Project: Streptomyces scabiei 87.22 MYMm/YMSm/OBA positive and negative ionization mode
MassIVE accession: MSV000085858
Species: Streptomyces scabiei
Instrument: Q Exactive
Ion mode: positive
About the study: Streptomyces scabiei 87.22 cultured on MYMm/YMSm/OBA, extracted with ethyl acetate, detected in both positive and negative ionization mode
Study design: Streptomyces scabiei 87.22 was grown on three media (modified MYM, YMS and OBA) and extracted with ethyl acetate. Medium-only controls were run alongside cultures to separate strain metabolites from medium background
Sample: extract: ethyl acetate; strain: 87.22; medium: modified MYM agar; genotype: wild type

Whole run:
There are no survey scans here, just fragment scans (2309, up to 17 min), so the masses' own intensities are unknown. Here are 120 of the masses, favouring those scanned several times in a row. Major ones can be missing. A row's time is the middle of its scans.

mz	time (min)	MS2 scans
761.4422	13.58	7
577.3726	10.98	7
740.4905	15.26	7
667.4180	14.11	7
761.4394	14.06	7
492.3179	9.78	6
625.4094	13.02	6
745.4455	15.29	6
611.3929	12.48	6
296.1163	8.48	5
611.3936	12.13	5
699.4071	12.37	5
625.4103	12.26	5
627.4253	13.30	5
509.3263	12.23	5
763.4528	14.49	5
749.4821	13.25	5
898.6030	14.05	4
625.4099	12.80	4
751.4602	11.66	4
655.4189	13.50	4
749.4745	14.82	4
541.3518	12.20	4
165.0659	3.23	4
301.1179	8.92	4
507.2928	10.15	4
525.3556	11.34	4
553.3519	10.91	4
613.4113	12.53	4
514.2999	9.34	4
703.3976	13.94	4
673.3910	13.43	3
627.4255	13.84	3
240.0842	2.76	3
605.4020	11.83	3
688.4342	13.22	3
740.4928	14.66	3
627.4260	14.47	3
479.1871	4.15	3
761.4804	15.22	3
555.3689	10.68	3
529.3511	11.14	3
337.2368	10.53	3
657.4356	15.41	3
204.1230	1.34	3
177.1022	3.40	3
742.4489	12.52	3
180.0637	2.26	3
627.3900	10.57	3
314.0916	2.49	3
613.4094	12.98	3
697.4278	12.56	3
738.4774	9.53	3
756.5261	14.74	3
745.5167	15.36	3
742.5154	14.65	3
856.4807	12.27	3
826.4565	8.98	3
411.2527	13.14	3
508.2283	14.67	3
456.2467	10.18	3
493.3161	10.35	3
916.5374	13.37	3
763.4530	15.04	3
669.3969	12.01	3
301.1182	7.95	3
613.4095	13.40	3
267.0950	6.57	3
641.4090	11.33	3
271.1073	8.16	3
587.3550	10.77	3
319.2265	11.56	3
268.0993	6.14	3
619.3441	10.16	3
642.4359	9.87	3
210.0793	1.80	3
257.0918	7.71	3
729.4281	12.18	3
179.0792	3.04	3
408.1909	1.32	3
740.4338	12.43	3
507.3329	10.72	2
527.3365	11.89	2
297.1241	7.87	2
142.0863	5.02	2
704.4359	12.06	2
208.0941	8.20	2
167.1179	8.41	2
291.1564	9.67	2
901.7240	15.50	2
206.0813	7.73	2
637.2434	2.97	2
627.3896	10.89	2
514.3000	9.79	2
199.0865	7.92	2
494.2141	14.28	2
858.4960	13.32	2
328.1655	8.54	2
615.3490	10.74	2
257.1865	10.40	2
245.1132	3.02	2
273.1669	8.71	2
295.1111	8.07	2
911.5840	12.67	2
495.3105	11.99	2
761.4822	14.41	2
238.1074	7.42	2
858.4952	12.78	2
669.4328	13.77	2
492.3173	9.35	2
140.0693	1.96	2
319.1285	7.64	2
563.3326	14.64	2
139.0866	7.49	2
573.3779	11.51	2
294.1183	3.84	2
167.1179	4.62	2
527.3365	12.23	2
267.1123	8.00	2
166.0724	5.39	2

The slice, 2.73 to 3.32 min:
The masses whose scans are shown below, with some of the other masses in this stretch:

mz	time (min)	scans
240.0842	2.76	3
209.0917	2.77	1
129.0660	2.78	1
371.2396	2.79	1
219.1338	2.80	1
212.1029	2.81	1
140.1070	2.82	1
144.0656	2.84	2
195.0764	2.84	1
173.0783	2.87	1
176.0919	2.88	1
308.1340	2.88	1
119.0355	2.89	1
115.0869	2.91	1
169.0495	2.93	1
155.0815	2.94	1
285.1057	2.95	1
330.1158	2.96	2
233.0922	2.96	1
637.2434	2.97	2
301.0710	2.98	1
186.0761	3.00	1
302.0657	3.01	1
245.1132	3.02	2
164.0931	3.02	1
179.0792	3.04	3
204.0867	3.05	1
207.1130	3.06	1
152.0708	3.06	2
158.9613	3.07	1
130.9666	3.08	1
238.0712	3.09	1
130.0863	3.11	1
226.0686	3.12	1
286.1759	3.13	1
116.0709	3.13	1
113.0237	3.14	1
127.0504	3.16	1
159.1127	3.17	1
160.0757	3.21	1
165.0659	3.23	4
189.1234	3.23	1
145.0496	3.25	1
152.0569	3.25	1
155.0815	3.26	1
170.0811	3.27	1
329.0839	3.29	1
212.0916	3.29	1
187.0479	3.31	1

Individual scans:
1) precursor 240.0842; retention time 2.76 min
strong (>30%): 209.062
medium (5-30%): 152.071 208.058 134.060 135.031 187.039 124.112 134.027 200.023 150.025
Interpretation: Neutral losses: CH4O to 208.058. No formula scored well. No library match.

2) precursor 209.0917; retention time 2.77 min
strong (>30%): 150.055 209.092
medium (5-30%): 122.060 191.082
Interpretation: C10H13N2O3+; most likely C10H12N2O3 as [M+H]+. No structure assigned. Confidence 0.74.
Fragment ions:
- m/z 122.060 C7H8NO+ loss of C3H5NO2
- m/z 150.055 C8H8NO2+ loss of C2H5NO
- m/z 191.082 C10H11N2O2+ loss of H2O
- m/z 209.092 C10H13N2O3+ precursor

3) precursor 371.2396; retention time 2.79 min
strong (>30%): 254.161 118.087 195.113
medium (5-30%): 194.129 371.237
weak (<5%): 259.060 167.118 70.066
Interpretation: By mass alone: 118.087 C5H12NO2+. No formula scored well. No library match.

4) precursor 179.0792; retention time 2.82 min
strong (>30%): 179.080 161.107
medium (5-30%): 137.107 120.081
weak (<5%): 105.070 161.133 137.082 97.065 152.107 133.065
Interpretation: No formula scored well. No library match.

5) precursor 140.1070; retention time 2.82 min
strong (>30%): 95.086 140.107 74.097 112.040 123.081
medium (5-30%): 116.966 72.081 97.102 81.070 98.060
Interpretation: C8H14NO+; most likely C8H13NO as [M+H]+. No structure assigned. Confidence 0.85.
Fragment ions:
- m/z 72.081 C4H10N+ loss of C4H4O
- m/z 74.097 C4H12N+ loss of C4H2O
- m/z 81.070 C6H9+ loss of C2H5NO
- m/z 95.086 C7H11+ loss of CH3NO
- m/z 97.102 C7H13+ loss of HNCO
- m/z 98.060 C5H8NO+ loss of C3H6
- m/z 123.081 C8H11O+ loss of NH3
- m/z 140.107 C8H14NO+ precursor

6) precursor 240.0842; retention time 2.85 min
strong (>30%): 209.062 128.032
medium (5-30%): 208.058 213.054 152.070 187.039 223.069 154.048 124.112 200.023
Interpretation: Neutral losses: CH4O to 208.058. No formula scored well. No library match.

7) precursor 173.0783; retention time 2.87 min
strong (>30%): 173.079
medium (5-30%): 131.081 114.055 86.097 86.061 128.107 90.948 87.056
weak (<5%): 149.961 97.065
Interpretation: By mass alone: 131.081 C5H11N2O2+, 114.055 C5H8NO2+. No formula scored well. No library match.

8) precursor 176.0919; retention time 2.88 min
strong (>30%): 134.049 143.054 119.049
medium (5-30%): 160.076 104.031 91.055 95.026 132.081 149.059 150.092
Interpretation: Tentative composition C7H14NO4+. Another ion of the same compound would help confirm this. Much of the strong signal is not assigned to this ion.

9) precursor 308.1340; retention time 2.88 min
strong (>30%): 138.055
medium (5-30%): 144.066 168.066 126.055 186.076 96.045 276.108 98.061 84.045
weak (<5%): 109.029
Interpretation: Tentatively COC1OC(CO)C(O)C(OC(C)C(=O)O)C1NC(C)=O or a related isomer (C12H21NO8, [M+H]+). Confidence 0.52. Likely class: Organooxygen compounds.
Chance of each structure for C12H21NO8 [M+H]+:
- COC1OC(CO)C(O)C(OC(C)C(=O)O)C1NC(C)=O (0.37)
- not listed (0.63)
Fragment ions:
- m/z 84.045 C4H6NO+
- m/z 96.045 C5H6NO+
- m/z 98.061 C5H8NO+
- m/z 126.055 C6H8NO2+
- m/z 138.055 C7H8NO2+
- m/z 144.066 C6H10NO3+
- m/z 168.066 C8H10NO3+
- m/z 186.076 C8H12NO4+
- m/z 276.108 C11H18NO7+ loss of CH4O

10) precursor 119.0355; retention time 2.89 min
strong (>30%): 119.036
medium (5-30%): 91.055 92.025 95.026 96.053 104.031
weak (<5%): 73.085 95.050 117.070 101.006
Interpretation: Neutral losses: HCN to 92.025. By mass alone: 92.025 C4H2N3+. No formula scored well. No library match.

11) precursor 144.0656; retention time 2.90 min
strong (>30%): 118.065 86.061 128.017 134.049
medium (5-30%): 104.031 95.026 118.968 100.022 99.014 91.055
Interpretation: Tentative composition C6H10NO3+. Much of the strong signal is not assigned to this ion.

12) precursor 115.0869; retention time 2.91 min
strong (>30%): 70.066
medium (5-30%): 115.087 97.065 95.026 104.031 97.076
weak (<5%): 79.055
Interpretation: Ion formula C5H11N2O+; adduct and structure open. Confidence 0.98. Likely class: Carboxylic acids and derivatives. A better scan would help confirm this.
Chance of each structure:
- 3-aminopiperidin-2-one, NC1CCCNC1=O as [M+H]+ (0.31)
- Ornithine, NCCCC(N)C(=O)O as [M+H-H2O]+ (0.25)
- prolinamide, NC(=O)C1CCCN1 as [M+H]+ (0.06)
- not listed (0.38)
Fragment ions:
- m/z 70.066 C4H8N+ loss of CH3NO
- m/z 97.076 C5H9N2+ loss of H2O
- m/z 115.087 C5H11N2O+ precursor

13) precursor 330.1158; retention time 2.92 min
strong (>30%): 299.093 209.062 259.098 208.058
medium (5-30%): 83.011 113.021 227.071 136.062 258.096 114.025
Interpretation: Appears at about the same time as scan 9, and the two masses fit one molecule, C12H21NO8, as [M+H]+ there and [M+Na]+ here. The ion is then C12H21NNaO8+.

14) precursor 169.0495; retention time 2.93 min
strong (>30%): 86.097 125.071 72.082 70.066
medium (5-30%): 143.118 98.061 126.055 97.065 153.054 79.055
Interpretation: By mass alone: 153.054 C8H9O3+, 97.065 C6H9O+. No formula scored well. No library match.

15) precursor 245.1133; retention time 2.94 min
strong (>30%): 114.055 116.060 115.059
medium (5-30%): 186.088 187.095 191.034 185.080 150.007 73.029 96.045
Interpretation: Ion formula C10H17N2O5+; adduct and structure open. A better scan would help confirm this.

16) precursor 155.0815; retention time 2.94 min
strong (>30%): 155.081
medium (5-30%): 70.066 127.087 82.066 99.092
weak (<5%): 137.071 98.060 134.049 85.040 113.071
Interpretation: [M+H]+ of C7H10N2O2: Cyclo-prolylglycine, O=C1NCC(=O)N2CCCC12, or an isomer much like it. Confidence 0.90.
Fragment ions:
- m/z 70.066 C4H8N+ loss of C3H3NO2
- m/z 82.066 C5H8N+ loss of C2H3NO2
- m/z 85.040 C3H5N2O+ loss of C4H6O
- m/z 98.060 C5H8NO+ loss of C2H3NO
- m/z 99.092 C5H11N2+ loss of C2O2
- m/z 127.087 C6H11N2O+ loss of CO
- m/z 137.071 C7H9N2O+ loss of H2O
- m/z 155.081 C7H11N2O2+ precursor

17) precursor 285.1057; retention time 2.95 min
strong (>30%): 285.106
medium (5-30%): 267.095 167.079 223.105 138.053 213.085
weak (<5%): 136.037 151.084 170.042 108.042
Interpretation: C10H18N2NaO6+; most likely C10H18N2O6 as [M+Na]+. No structure assigned. Confidence 0.89.
Fragment ions:
- m/z 108.042 C4H7NNaO+
- m/z 136.037 C5H7NNaO2+
- m/z 138.053 C5H9NNaO2+
- m/z 151.084 C6H12N2NaO+
- m/z 167.079 C6H12N2NaO2+
- m/z 170.042 C5H9NNaO4+
- m/z 213.085 C7H14N2NaO4+ loss of C3H4O2
- m/z 223.105 C9H16N2NaO3+ loss of CH2O3
- m/z 267.095 C10H16N2NaO5+ loss of H2O
- m/z 285.106 C10H18N2NaO6+ precursor

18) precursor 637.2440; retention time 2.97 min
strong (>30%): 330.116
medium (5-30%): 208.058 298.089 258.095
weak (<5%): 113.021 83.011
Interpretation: Ion formula C24H42N2NaO16+; adduct and structure open. Confidence 0.96.
Fragment ions:
- m/z 83.011 C2H4NaO2+
- m/z 113.021 C3H6NaO3+
- m/z 208.058 C8H11NNaO4+
- m/z 258.095 C9H17NNaO6+
- m/z 298.089 C11H17NNaO7+
- m/z 330.116 C12H21NNaO8+

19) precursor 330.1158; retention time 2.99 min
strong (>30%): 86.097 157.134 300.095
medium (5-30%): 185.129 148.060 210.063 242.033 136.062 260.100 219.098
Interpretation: Comes out with scan 9, and the two masses fit one molecule, C12H21NO8, as [M+H]+ there and [M+Na]+ here. So this ion is probably C12H21NNaO8+.

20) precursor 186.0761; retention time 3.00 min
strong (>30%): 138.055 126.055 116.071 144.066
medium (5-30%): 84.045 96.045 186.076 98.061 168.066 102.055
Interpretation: Ion formula C8H12NO4+; adduct and structure open. Confidence 1.00. Likely class: Organooxygen compounds.
Fragment ions:
- m/z 84.045 C4H6NO+
- m/z 96.045 C5H6NO+ loss of C3H6O3
- m/z 98.061 C5H8NO+ loss of C3H4O3
- m/z 102.055 C4H8NO2+ loss of C4H4O2
- m/z 116.071 C5H10NO2+ loss of C3H2O2
- m/z 126.055 C6H8NO2+ loss of C2H4O2
- m/z 138.055 C7H8NO2+ loss of CH4O2
- m/z 144.066 C6H10NO3+ loss of C2H2O
- m/z 168.066 C8H10NO3+ loss of H2O
- m/z 186.076 C8H12NO4+ precursor

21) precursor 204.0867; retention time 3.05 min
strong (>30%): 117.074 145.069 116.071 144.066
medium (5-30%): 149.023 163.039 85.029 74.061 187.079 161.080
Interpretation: Tentative composition C8H14NO5+.

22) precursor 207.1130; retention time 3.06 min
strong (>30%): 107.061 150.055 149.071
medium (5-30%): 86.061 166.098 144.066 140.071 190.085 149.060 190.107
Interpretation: C11H15N2O2+; most likely C11H14N2O2 as [M+H]+. No structure assigned. Confidence 0.82.
Fragment ions:
- m/z 86.061 C4H8NO+
- m/z 107.061 C6H7N2+
- m/z 140.071 C7H10NO2+ loss of C4H5N
- m/z 149.060 C9H9O2+ loss of C2H6N2
- m/z 149.071 C8H9N2O+ loss of C3H6O
- m/z 150.055 C8H8NO2+ loss of C3H7N
- m/z 166.098 C10H14O2+•

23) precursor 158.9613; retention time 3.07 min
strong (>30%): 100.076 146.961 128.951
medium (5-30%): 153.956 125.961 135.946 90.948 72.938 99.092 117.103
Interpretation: Likely salt cluster ion. A better scan would help confirm this. Confidence 0.78.

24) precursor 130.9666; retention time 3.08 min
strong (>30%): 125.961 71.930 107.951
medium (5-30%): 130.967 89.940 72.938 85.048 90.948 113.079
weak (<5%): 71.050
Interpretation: Likely inorganic or metal-containing ion. Confidence 0.80.

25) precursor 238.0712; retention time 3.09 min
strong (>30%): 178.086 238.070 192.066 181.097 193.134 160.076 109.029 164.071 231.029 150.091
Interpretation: C11H12NO5+; most likely C11H11NO5 as [M+H]+. No structure assigned. A better scan would help confirm this. Confidence 0.75.
Chance of each structure for C11H11NO5 [M+H]+:
- O=C(CN1C(=O)CCC1C(=O)O)c1ccco1 (0.35)
- not listed (0.65)
Fragment ions:
- m/z 109.029 C6H5O2+
- m/z 150.091 C9H12NO+ loss of C2O4
- m/z 160.076 C10H10NO+ loss of CH2O4
- m/z 164.071 C9H10NO2+ loss of C2H2O3
- m/z 192.066 C10H10NO3+ loss of CH2O2
- m/z 238.070 C11H12NO5+ precursor

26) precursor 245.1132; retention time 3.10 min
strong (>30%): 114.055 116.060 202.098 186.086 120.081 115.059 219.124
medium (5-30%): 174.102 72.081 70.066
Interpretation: Tentative composition C10H17N2O5+. Another ion of the same compound would help confirm this. Much of the strong signal is not assigned to this ion.

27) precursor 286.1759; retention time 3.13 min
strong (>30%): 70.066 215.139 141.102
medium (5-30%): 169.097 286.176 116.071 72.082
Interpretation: Tentatively Ala-Pro-Val, CC(N)C(=O)N1CCCC1C(=O)NC(C(=O)O)C(C)C or a related isomer (C13H23N3O4, [M+H]+). Confidence 0.66.
Fragment ions:
- m/z 70.066 C4H8N+
- m/z 72.082 C4H10N+
- m/z 116.071 C5H10NO2+
- m/z 141.102 C7H13N2O+
- m/z 169.097 C8H13N2O2+
- m/z 215.139 C10H19N2O3+ loss of C3H5NO
- m/z 286.176 C13H24N3O4+ precursor

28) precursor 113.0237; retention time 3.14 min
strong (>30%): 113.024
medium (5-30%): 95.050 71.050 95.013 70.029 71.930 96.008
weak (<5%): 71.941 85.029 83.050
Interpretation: Tentative composition C5H5O3+.

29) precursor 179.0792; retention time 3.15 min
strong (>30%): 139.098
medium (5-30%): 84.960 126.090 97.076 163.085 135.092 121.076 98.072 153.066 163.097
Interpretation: By mass alone: 98.072 C4H8N3+, 97.076 C5H9N2+. No formula scored well. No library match.

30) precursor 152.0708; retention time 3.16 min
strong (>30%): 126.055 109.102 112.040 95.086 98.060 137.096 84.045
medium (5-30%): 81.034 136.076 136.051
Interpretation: Ion formula C8H10NO2+; adduct and structure open. Confidence 0.99.
Fragment ions:
- m/z 81.034 C5H5O+ loss of C3H5NO
- m/z 84.045 C4H6NO+ loss of C4H4O
- m/z 98.060 C5H8NO+ loss of C3H2O
- m/z 112.040 C5H6NO2+ loss of C3H4
- m/z 126.055 C6H8NO2+ loss of C2H2

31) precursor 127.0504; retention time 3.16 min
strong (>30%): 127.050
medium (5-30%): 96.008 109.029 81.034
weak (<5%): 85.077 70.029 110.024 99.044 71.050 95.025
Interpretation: C5H7N2O2+; most likely C5H6N2O2 as [M+H]+. No structure assigned.

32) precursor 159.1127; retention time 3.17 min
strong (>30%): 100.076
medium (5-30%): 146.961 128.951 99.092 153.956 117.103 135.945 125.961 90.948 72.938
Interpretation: C7H15N2O2+; most likely C7H14N2O2 as [M+H]+. No structure assigned. A better scan would help confirm this. Confidence 0.72.
Fragment ions:
- m/z 99.092 C5H11N2+ loss of C2H4O2
- m/z 100.076 C5H10NO+ loss of C2H5NO
- m/z 117.103 C5H13N2O+ loss of C2H2O

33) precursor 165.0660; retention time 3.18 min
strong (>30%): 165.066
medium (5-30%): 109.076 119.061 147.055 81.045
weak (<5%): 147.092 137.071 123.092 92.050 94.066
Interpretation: Ion formula C8H9N2O2+; adduct and structure open. Confidence 1.00.
Fragment ions:
- m/z 81.045 C4H5N2+ loss of C4H4O2
- m/z 92.050 C6H6N+ loss of C2H3NO2
- m/z 94.066 C6H8N+ loss of C2HNO2
- m/z 109.076 C6H9N2+ loss of C2O2
- m/z 119.061 C7H7N2+ loss of CH2O2
- m/z 137.071 C7H9N2O+ loss of CO
- m/z 147.055 C8H7N2O+ loss of H2O
- m/z 165.066 C8H9N2O2+ precursor

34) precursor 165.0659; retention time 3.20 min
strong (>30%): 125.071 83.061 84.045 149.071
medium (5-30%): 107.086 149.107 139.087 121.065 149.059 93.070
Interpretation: Tentative composition C8H9N2O2+. Confidence 0.79.
Fragment ions:
- m/z 83.061 C4H7N2+ loss of C4H2O2
- m/z 84.045 C4H6NO+ loss of C4H3NO
- m/z 93.070 C7H9+ loss of CN2O2

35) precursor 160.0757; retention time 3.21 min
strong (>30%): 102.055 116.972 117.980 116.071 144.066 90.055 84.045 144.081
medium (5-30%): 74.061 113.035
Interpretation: Ion formula C10H10NO+; adduct and structure open. A better scan would help confirm this. Much of the strong signal is not assigned to this ion.

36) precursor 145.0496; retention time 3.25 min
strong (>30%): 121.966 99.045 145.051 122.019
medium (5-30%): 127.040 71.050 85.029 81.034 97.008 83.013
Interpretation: Ion formula C6H9O4+; adduct and structure open. A better scan would help confirm this.

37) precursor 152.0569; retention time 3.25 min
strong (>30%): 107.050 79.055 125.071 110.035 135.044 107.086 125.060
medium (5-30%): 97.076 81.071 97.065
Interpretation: Tentative composition C5H6N5O+. Much of the strong signal is not assigned to this ion.

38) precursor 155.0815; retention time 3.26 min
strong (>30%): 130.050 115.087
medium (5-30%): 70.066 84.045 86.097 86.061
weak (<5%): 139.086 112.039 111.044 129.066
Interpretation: Ion formula C7H11N2O2+; adduct and structure open. Confidence 0.99.
Fragment ions:
- m/z 70.066 C4H8N+ loss of C3H3NO2
- m/z 84.045 C4H6NO+ loss of C3H5NO
- m/z 86.061 C4H8NO+ loss of C3H3NO
- m/z 112.039 C5H6NO2+ loss of C2H5N

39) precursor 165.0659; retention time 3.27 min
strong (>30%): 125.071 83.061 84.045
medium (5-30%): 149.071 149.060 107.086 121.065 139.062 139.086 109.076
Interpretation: Tentative composition C8H9N2O2+. Confidence 0.79.
Fragment ions:
- m/z 83.061 C4H7N2+ loss of C4H2O2
- m/z 84.045 C4H6NO+ loss of C4H3NO
- m/z 109.076 C6H9N2+ loss of C2O2

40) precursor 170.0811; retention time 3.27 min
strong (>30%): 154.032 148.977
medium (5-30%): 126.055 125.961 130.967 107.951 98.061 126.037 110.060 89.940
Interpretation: Tentative composition C8H12NO3+. Much of the strong signal is not assigned to this ion.

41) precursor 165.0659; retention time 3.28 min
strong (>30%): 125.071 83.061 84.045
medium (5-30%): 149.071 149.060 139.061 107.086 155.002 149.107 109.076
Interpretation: Tentative composition C8H9N2O2+. Confidence 0.79.
Fragment ions:
- m/z 83.061 C4H7N2+ loss of C4H2O2
- m/z 84.045 C4H6NO+ loss of C4H3NO
- m/z 109.076 C6H9N2+ loss of C2O2

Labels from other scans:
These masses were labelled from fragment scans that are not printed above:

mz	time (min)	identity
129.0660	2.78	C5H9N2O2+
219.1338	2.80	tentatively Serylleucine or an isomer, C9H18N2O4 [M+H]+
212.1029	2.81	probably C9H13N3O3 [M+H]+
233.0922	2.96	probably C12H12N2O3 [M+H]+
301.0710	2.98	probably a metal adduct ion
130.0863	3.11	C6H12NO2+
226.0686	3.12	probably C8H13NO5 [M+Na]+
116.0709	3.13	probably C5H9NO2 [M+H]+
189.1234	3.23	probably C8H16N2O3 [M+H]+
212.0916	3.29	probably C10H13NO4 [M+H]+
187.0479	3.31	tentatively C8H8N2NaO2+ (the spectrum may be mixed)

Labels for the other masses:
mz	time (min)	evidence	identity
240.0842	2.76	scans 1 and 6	no label
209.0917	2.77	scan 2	probably C10H12N2O3 [M+H]+
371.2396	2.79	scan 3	no label
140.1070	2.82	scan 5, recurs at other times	probably C8H13NO [M+H]+ (perhaps background, or a peak's tail)
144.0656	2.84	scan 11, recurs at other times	tentatively C6H10NO3+ (the spectrum may be mixed) (perhaps background, or a peak's tail)
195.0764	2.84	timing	probably [M+H-NH3]+ of the molecule that gives 212.1029 (C9H13N3O3)
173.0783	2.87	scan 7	no label
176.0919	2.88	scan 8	tentatively C7H14NO4+ (the spectrum may be mixed)
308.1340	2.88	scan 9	tentatively COC1OC(CO)C(O)C(OC(C)C(=O)O)C1NC(C)=O or an isomer, C12H21NO8 [M+H]+
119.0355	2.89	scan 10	no label
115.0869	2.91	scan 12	probably C5H11N2O+
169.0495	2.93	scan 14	no label
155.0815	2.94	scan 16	Cyclo-prolylglycine or an isomer, C7H10N2O2 [M+H]+
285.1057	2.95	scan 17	probably C10H18N2O6 [M+Na]+
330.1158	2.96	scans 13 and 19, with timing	probably [M+Na]+ of the molecule that gives 308.1340 (tentatively COC1OC(CO)C(O)C(OC(C)C(=O)O)C1NC(C)=O or an isomer)
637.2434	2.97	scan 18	C24H42N2NaO16+
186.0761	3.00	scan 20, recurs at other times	C8H12NO4+ (perhaps background, or a peak's tail)
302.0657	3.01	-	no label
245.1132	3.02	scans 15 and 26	probably C10H17N2O5+
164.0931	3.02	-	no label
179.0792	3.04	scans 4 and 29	no label
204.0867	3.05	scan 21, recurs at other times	tentatively C8H14NO5+ (perhaps background, or a peak's tail)
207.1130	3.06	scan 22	probably C11H14N2O2 [M+H]+
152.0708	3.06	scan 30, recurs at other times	C8H10NO2+ (perhaps background, or a peak's tail)
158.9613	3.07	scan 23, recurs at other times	probably a salt cluster ion (perhaps background, or a peak's tail)
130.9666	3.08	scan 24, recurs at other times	probably an inorganic or metal-containing ion (perhaps background, or a peak's tail)
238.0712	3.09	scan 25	probably C11H11NO5 [M+H]+
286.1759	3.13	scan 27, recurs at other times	tentatively Ala-Pro-Val or an isomer, C13H23N3O4 [M+H]+ (perhaps background, or a peak's tail)
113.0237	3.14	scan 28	tentatively C5H5O3+
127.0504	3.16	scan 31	probably C5H6N2O2 [M+H]+
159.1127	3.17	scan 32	probably C7H14N2O2 [M+H]+
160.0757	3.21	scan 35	probably C10H10NO+ (the spectrum may be mixed)
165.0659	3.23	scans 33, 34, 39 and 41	C8H9N2O2+
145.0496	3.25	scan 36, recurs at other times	probably C6H9O4+ (perhaps background, or a peak's tail)
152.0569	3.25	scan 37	tentatively C5H6N5O+ (the spectrum may be mixed)
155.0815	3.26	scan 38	C7H11N2O2+
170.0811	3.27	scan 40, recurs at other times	tentatively C8H12NO3+ (the spectrum may be mixed) (perhaps background, or a peak's tail)
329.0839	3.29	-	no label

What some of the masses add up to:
- At 2.81 min, 2 masses probably come from one molecule, C9H13N3O3: 212.1029 [M+H]+ and 195.0764 [M+H-NH3]+.
- At 2.88 min, 2 masses probably come from one molecule, tentatively COC1OC(CO)C(O)C(OC(C)C(=O)O)C1NC(C)=O or an isomer (C12H21NO8): 308.1340 [M+H]+ and 330.1158 [M+Na]+.